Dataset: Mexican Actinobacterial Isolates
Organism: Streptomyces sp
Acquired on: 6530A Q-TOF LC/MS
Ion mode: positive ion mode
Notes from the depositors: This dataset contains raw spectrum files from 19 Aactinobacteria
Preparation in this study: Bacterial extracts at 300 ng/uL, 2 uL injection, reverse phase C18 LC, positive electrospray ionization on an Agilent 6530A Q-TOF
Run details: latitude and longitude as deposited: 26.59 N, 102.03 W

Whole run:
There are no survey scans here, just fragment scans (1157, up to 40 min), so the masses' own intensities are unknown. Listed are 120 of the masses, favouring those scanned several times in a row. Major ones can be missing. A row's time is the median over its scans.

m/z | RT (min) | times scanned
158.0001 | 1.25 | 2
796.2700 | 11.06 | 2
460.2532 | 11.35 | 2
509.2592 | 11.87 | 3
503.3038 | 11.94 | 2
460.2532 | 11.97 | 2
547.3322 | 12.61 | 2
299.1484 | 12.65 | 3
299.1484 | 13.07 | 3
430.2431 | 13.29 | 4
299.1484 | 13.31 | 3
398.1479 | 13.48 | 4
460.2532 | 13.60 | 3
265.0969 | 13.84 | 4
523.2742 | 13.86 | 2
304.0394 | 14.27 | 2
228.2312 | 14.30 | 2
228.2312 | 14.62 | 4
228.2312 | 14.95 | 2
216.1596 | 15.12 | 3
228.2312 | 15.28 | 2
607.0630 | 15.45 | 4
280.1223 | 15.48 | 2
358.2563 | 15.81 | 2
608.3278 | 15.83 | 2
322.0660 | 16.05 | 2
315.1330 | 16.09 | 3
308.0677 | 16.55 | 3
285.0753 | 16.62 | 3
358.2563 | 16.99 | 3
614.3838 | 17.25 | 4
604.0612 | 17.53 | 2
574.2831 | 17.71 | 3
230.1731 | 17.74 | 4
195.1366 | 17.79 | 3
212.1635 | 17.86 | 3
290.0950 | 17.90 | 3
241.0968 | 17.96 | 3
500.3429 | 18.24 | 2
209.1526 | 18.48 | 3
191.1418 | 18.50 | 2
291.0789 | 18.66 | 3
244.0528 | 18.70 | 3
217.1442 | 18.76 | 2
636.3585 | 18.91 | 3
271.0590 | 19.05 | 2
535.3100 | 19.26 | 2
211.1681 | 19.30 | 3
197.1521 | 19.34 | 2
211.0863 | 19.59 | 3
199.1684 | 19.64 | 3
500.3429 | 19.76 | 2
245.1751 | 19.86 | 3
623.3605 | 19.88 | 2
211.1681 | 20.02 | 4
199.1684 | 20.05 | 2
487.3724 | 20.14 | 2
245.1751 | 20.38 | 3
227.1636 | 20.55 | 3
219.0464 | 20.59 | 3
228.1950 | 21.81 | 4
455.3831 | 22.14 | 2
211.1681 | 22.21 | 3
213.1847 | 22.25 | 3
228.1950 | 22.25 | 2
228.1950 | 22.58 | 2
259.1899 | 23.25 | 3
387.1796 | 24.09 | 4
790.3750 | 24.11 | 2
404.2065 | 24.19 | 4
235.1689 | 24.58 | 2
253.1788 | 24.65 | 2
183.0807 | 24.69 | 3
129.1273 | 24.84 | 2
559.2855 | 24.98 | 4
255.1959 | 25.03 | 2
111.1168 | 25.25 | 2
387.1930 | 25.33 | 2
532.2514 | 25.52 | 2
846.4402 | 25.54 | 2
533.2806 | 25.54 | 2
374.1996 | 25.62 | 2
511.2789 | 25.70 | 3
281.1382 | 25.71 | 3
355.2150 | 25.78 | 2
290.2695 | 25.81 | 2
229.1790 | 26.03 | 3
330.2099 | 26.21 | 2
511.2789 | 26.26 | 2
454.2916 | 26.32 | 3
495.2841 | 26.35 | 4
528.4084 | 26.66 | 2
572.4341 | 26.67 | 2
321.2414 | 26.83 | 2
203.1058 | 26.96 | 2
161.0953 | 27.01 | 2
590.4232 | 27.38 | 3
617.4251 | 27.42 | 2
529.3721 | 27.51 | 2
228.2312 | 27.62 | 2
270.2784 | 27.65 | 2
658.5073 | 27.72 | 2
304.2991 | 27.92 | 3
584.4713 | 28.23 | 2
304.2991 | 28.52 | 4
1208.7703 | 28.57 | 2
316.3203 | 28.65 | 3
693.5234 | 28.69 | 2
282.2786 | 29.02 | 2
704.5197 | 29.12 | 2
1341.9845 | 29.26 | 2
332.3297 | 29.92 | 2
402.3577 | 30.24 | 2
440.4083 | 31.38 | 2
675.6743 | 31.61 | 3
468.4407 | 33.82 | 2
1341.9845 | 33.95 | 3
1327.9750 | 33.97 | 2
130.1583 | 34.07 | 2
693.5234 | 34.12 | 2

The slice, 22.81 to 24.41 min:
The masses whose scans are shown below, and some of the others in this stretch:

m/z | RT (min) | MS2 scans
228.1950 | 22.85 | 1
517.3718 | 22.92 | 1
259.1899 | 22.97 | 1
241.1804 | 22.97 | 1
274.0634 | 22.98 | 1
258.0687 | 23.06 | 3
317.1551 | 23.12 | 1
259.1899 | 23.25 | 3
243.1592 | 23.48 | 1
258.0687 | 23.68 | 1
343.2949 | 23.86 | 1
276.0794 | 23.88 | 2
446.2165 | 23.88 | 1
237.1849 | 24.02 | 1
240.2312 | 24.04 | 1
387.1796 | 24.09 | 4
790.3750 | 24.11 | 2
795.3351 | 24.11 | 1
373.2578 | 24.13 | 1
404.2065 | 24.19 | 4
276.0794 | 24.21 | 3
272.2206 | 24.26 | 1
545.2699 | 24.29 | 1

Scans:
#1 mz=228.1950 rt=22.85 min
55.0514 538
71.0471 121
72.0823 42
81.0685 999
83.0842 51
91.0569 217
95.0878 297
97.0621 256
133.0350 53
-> Composition C13H26NO2+; not identified further. Much of the strong signal is not assigned to this ion.

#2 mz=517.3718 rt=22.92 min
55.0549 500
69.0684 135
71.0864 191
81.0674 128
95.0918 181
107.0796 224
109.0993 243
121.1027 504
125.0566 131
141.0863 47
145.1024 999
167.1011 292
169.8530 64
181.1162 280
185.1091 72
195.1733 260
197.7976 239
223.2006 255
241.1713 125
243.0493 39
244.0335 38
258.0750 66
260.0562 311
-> Low-mass fragments fit 121.1027 C9H13+, 107.0796 C3H11N2O2+, 71.0864 C5H11+, 69.0684 C5H9+, 55.0549 C4H7+.

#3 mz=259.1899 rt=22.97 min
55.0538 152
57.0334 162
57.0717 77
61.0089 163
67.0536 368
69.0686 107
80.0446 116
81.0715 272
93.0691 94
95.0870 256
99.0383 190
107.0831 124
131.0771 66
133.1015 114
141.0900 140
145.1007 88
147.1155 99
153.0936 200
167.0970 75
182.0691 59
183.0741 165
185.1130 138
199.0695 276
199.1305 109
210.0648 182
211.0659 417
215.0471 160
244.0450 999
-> Tentative composition C14H27O4+. A better scan would help confirm this.

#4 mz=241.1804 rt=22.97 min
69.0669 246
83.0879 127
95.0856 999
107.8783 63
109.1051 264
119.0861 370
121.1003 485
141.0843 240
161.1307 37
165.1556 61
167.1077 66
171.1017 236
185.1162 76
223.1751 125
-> Tentative composition C14H25O3+.
Fragment ions:
185.1162 C10H17O3+ (loss of C4H8)
171.1017 C9H15O3+ (loss of C5H10)
167.1077 C10H15O2+ (loss of C4H10O)
121.1003 C9H13+
119.0861 C9H11+
95.0856 C7H11+

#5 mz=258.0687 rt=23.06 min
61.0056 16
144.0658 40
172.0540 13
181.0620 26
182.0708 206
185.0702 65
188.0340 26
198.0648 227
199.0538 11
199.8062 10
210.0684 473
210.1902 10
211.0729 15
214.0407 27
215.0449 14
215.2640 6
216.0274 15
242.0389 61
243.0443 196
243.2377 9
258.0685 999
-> Likely formula C13H11N3OS ([M+H]+, ion C13H12N3OS+).
Fragment ions:
258.0685 C13H12N3OS+ (precursor)
242.0389 C12H8N3OS+ (loss of CH4)
214.0407 C11H8N3S+ (loss of C2H4O)
198.0648 C11H8N3O+ (loss of C2H4S)
185.0702 C11H9N2O+ (loss of C2H3NS)
182.0708 C11H8N3+ (loss of C2H4OS)

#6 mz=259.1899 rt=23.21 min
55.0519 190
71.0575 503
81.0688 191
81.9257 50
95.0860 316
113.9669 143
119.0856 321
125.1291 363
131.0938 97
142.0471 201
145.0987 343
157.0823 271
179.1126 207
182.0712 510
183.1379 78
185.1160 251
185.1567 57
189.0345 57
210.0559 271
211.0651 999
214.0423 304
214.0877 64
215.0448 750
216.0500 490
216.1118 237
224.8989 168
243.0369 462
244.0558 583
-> Tentative composition C14H27O4+. A better scan would help confirm this. Much of the strong signal is not assigned to this ion.

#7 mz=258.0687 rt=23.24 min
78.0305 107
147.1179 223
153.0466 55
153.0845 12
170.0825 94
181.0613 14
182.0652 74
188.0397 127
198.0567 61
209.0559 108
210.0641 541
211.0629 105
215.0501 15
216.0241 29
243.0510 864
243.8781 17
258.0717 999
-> Likely formula C13H11N3OS ([M+H]+, ion C13H12N3OS+).

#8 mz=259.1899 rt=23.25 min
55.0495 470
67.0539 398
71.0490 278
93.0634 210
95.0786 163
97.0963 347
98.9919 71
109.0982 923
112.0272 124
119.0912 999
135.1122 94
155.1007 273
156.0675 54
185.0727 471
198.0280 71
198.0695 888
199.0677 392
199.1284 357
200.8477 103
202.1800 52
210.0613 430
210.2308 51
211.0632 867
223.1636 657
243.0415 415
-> Tentative composition C14H27O4+. A better scan would help confirm this. Much of the strong signal is not assigned to this ion.

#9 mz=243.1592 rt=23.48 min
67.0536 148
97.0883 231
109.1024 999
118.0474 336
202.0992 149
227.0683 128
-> Likely formula C13H22O4 ([M+H]+, ion C13H23O4+). A better scan would help confirm this.
Fragment ions:
109.1024 C8H13+
67.0536 C5H7+

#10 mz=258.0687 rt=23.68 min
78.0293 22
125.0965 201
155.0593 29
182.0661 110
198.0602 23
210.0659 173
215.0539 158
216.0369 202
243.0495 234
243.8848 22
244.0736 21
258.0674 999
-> Composition C13H12N3OS+; not identified further. A better scan would help confirm this.

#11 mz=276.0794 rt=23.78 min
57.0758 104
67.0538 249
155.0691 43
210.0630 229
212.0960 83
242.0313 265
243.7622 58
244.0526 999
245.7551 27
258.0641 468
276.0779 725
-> Likely Collismycin A, COc1cc(-c2ccccn2)nc(C=NO)c1SC (C13H13N3O2S, [M+H]+).
Fragment ions:
276.0779 C13H14N3O2S+ (precursor)
244.0526 C12H10N3OS+ (loss of CH4O)
67.0538 C5H7+
Ranked candidates for C13H13N3O2S [M+H]+:
Collismycin A, COc1cc(-c2ccccn2)nc(C=NO)c1SC, p=0.80
something else, p=0.20

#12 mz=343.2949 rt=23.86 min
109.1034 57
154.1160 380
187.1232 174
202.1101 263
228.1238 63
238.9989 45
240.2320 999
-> Composition C19H39N2O3+; not identified further.
Fragment ions:
240.2320 C15H30NO+

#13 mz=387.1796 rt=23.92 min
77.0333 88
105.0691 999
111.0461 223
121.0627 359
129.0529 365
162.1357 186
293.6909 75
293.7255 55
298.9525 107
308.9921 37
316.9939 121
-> Likely formula C22H26O6 ([M+H]+, ion C22H27O6+).
Fragment ions:
129.0529 C6H9O3+
121.0627 C8H9O+
105.0691 C8H9+
Ranked candidates for C22H26O6 [M+H]+:
Cc1ccc(C2OC3COC(c4ccc(C)cc4)OC3C(C(O)CO)O2)cc1, p=0.43
Cc1ccc(C2OC3COC(c4ccccc4C)OC3C(C(O)CO)O2)cc1, p=0.11
Cc1cccc(C2OC3COC(c4cccc(C)c4)OC3C(C(O)CO)O2)c1, p=0.09
Cc1ccccc1C1OC2COC(c3ccccc3C)OC2C(C(O)CO)O1, p=0.04
something else, p=0.33

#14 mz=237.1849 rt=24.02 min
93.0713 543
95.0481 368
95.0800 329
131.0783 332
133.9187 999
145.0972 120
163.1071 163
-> Tentative composition C15H25O2+. A better scan would help confirm this. Much of the strong signal is not assigned to this ion.

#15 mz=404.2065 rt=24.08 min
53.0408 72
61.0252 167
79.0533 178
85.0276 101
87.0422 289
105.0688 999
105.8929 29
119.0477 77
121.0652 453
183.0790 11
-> Likely formula C22H26O6 ([M+NH4]+, ion C22H30NO6+).
Fragment ions:
121.0652 C8H9O+
119.0477 C8H7O+
105.0688 C8H9+
87.0422 C4H7O2+
85.0276 C4H5O2+
79.0533 C6H7+
Ranked candidates for C22H26O6 [M+NH4]+:
Cc1ccc(C2OC3COC(c4ccc(C)cc4)OC3C(C(O)CO)O2)cc1, p=0.43
Cc1ccc(C2OCC(C(O)C(O)C3COC(c4ccc(C)cc4)O3)O2)cc1, p=0.09
Cc1ccccc1C1OC2COC(c3ccccc3C)OC2C(C(O)CO)O1, p=0.04
Cc1ccc(C2OCC(C3OC(c4ccc(C)cc4)OC3C(O)CO)O2)cc1, p=0.03
something else, p=0.41

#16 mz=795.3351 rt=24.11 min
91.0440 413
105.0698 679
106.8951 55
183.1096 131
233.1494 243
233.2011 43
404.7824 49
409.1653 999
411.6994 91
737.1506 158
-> Elutes with scan 13, and together they fit one molecule, C22H26O6, as [M+H]+ there and [2M+Na]+ here. [2M+Na]+ of C22H26O6; best candidate, uncertain: Cc1ccc(C2OC3COC(c4ccc(C)cc4)OC3C(C(O)CO)O2)cc1. This ion alone may not settle the call.
Fragment ions:
233.1494 C13H22NaO2+
105.0698 C8H9+

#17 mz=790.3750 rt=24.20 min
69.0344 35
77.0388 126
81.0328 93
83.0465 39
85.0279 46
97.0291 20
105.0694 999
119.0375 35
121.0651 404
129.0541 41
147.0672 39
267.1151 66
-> Appears at about the same time as scan 16, and the two masses fit one molecule, C22H26O6, as [2M+Na]+ there and [2M+NH4]+ here. So this ion is probably C44H56NO12+.
Fragment ions:
267.1151 C21H15+
129.0541 C6H9O3+
121.0651 C8H9O+
105.0694 C8H9+
85.0279 C4H5O2+
81.0328 C5H5O+
77.0388 C6H5+

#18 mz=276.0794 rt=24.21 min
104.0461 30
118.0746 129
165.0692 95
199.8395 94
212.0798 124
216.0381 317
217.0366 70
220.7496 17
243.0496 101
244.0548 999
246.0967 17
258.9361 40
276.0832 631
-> Likely Collismycin A, COc1cc(-c2ccccn2)nc(C=NO)c1SC (C13H13N3O2S, [M+H]+). A better scan would help confirm this.
Fragment ions:
244.0548 C12H10N3OS+ (loss of CH4O)
212.0798 C12H10N3O+ (loss of CH4OS)
Ranked candidates for C13H13N3O2S [M+H]+:
Collismycin A, COc1cc(-c2ccccn2)nc(C=NO)c1SC, p=0.78
something else, p=0.22

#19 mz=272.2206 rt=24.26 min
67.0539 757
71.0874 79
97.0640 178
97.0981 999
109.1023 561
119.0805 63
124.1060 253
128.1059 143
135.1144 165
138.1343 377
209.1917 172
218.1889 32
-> Tentative composition C15H30NO3+.
Fragment ions:
209.1917 C14H25O+ (loss of CH5NO2)
128.1059 C7H14NO+
109.1023 C8H13+
97.0640 C6H9O+
67.0539 C5H7+

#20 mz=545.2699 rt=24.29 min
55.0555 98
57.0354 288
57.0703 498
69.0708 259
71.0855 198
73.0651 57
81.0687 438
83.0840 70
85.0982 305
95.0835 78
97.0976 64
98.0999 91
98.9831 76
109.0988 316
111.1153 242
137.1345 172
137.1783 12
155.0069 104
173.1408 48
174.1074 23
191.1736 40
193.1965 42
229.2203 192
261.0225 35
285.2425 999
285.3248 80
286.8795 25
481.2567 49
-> Tentatively the lipid LPI 14:0 (C23H45O12P, [M+H]+).
Fragment ions:
481.2567 C22H42O9P+ (loss of CH2O2 + H2O)
285.2425 C17H33O3+
193.1965 C14H25+
111.1153 C8H15+
98.9831 H4O4P+
95.0835 C7H11+
83.0840 C6H11+
81.0687 C6H9+
73.0651 C4H9O+
71.0855 C5H11+
69.0708 C5H9+
57.0703 C4H9+
55.0555 C4H7+

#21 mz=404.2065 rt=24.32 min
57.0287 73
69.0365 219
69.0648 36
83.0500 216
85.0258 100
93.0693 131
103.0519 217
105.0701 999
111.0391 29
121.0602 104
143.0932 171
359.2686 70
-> This mass peaks at the same time as that of scan 16, and the two masses fit one molecule, C22H26O6, as [2M+Na]+ there and [M+NH4]+ here. The ion is then C22H30NO6+.
Fragment ions:
105.0701 C8H9+
93.0693 C7H9+
83.0500 C5H7O+
Ranked candidates for C22H26O6 [M+NH4]+:
Cc1ccc(C2OC3COC(c4ccc(C)cc4)OC3C(C(O)CO)O2)cc1, p=0.28
Cc1ccc(C2OCC(C3OC(c4ccc(C)cc4)OC3C(O)CO)O2)cc1, p=0.09
Cc1ccc(C2OCC(C(O)C(O)C3COC(c4ccc(C)cc4)O3)O2)cc1, p=0.08
Cc1ccc(COC2OC3COC(c4ccc(C)cc4)OC3C(O)C2O)cc1, p=0.06
CC1(c2ccccc2)OC2COC(C)(c3ccccc3)OC2C(C(O)CO)O1, p=0.04
something else, p=0.45

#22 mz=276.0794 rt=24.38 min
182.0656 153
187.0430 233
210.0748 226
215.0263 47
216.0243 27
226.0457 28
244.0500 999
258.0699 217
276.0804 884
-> Tentative composition C13H14N3O2S+. Much of the strong signal is not assigned to this ion.

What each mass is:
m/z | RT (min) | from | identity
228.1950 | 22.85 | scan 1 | probably C13H26NO2+ (the spectrum may be mixed)
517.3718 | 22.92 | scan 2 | unknown
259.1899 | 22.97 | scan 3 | tentatively C14H27O4+
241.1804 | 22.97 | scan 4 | tentatively C14H25O3+
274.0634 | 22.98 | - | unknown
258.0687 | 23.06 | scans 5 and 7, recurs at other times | probably C13H11N3OS [M+H]+ (perhaps background, or a peak's tail)
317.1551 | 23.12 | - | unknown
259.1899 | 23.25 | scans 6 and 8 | tentatively C14H27O4+ (the spectrum may be mixed)
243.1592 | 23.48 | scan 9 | probably C13H22O4 [M+H]+
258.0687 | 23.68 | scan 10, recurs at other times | probably C13H12N3OS+ (perhaps background, or a peak's tail)
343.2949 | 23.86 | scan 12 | C19H39N2O3+
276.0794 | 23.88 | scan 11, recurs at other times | likely Collismycin A, C13H13N3O2S [M+H]+ (perhaps background, or a peak's tail)
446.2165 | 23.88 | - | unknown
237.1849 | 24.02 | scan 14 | tentatively C15H25O2+ (the spectrum may be mixed)
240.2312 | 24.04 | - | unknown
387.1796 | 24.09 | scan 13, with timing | probably [M+H]+ of the molecule that gives 795.3351 (C22H26O6)
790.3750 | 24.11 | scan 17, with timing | probably [2M+NH4]+ of the molecule that gives 795.3351 (C22H26O6)
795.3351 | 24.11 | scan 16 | tentatively Cc1ccc(C2OC3COC(c4ccc(C)cc4)OC3C(C(O)CO)O2)cc1, C22H26O6 [2M+Na]+
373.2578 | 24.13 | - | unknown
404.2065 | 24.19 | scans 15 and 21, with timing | probably [M+NH4]+ of the molecule that gives 795.3351 (C22H26O6)
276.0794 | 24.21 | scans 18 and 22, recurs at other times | likely Collismycin A, C13H13N3O2S [M+H]+ (perhaps background, or a peak's tail)
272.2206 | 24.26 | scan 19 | tentatively C15H30NO3+
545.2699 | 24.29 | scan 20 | tentatively LPI 14:0, C23H45O12P [M+H]+

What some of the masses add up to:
- At 24.11 min, 4 masses probably come from one molecule, tentatively Cc1ccc(C2OC3COC(c4ccc(C)cc4)OC3C(C(O)CO)O2)cc1 (C22H26O6): 795.3351 [2M+Na]+, 387.1796 [M+H]+, 404.2065 [M+NH4]+ and 790.3750 [2M+NH4]+.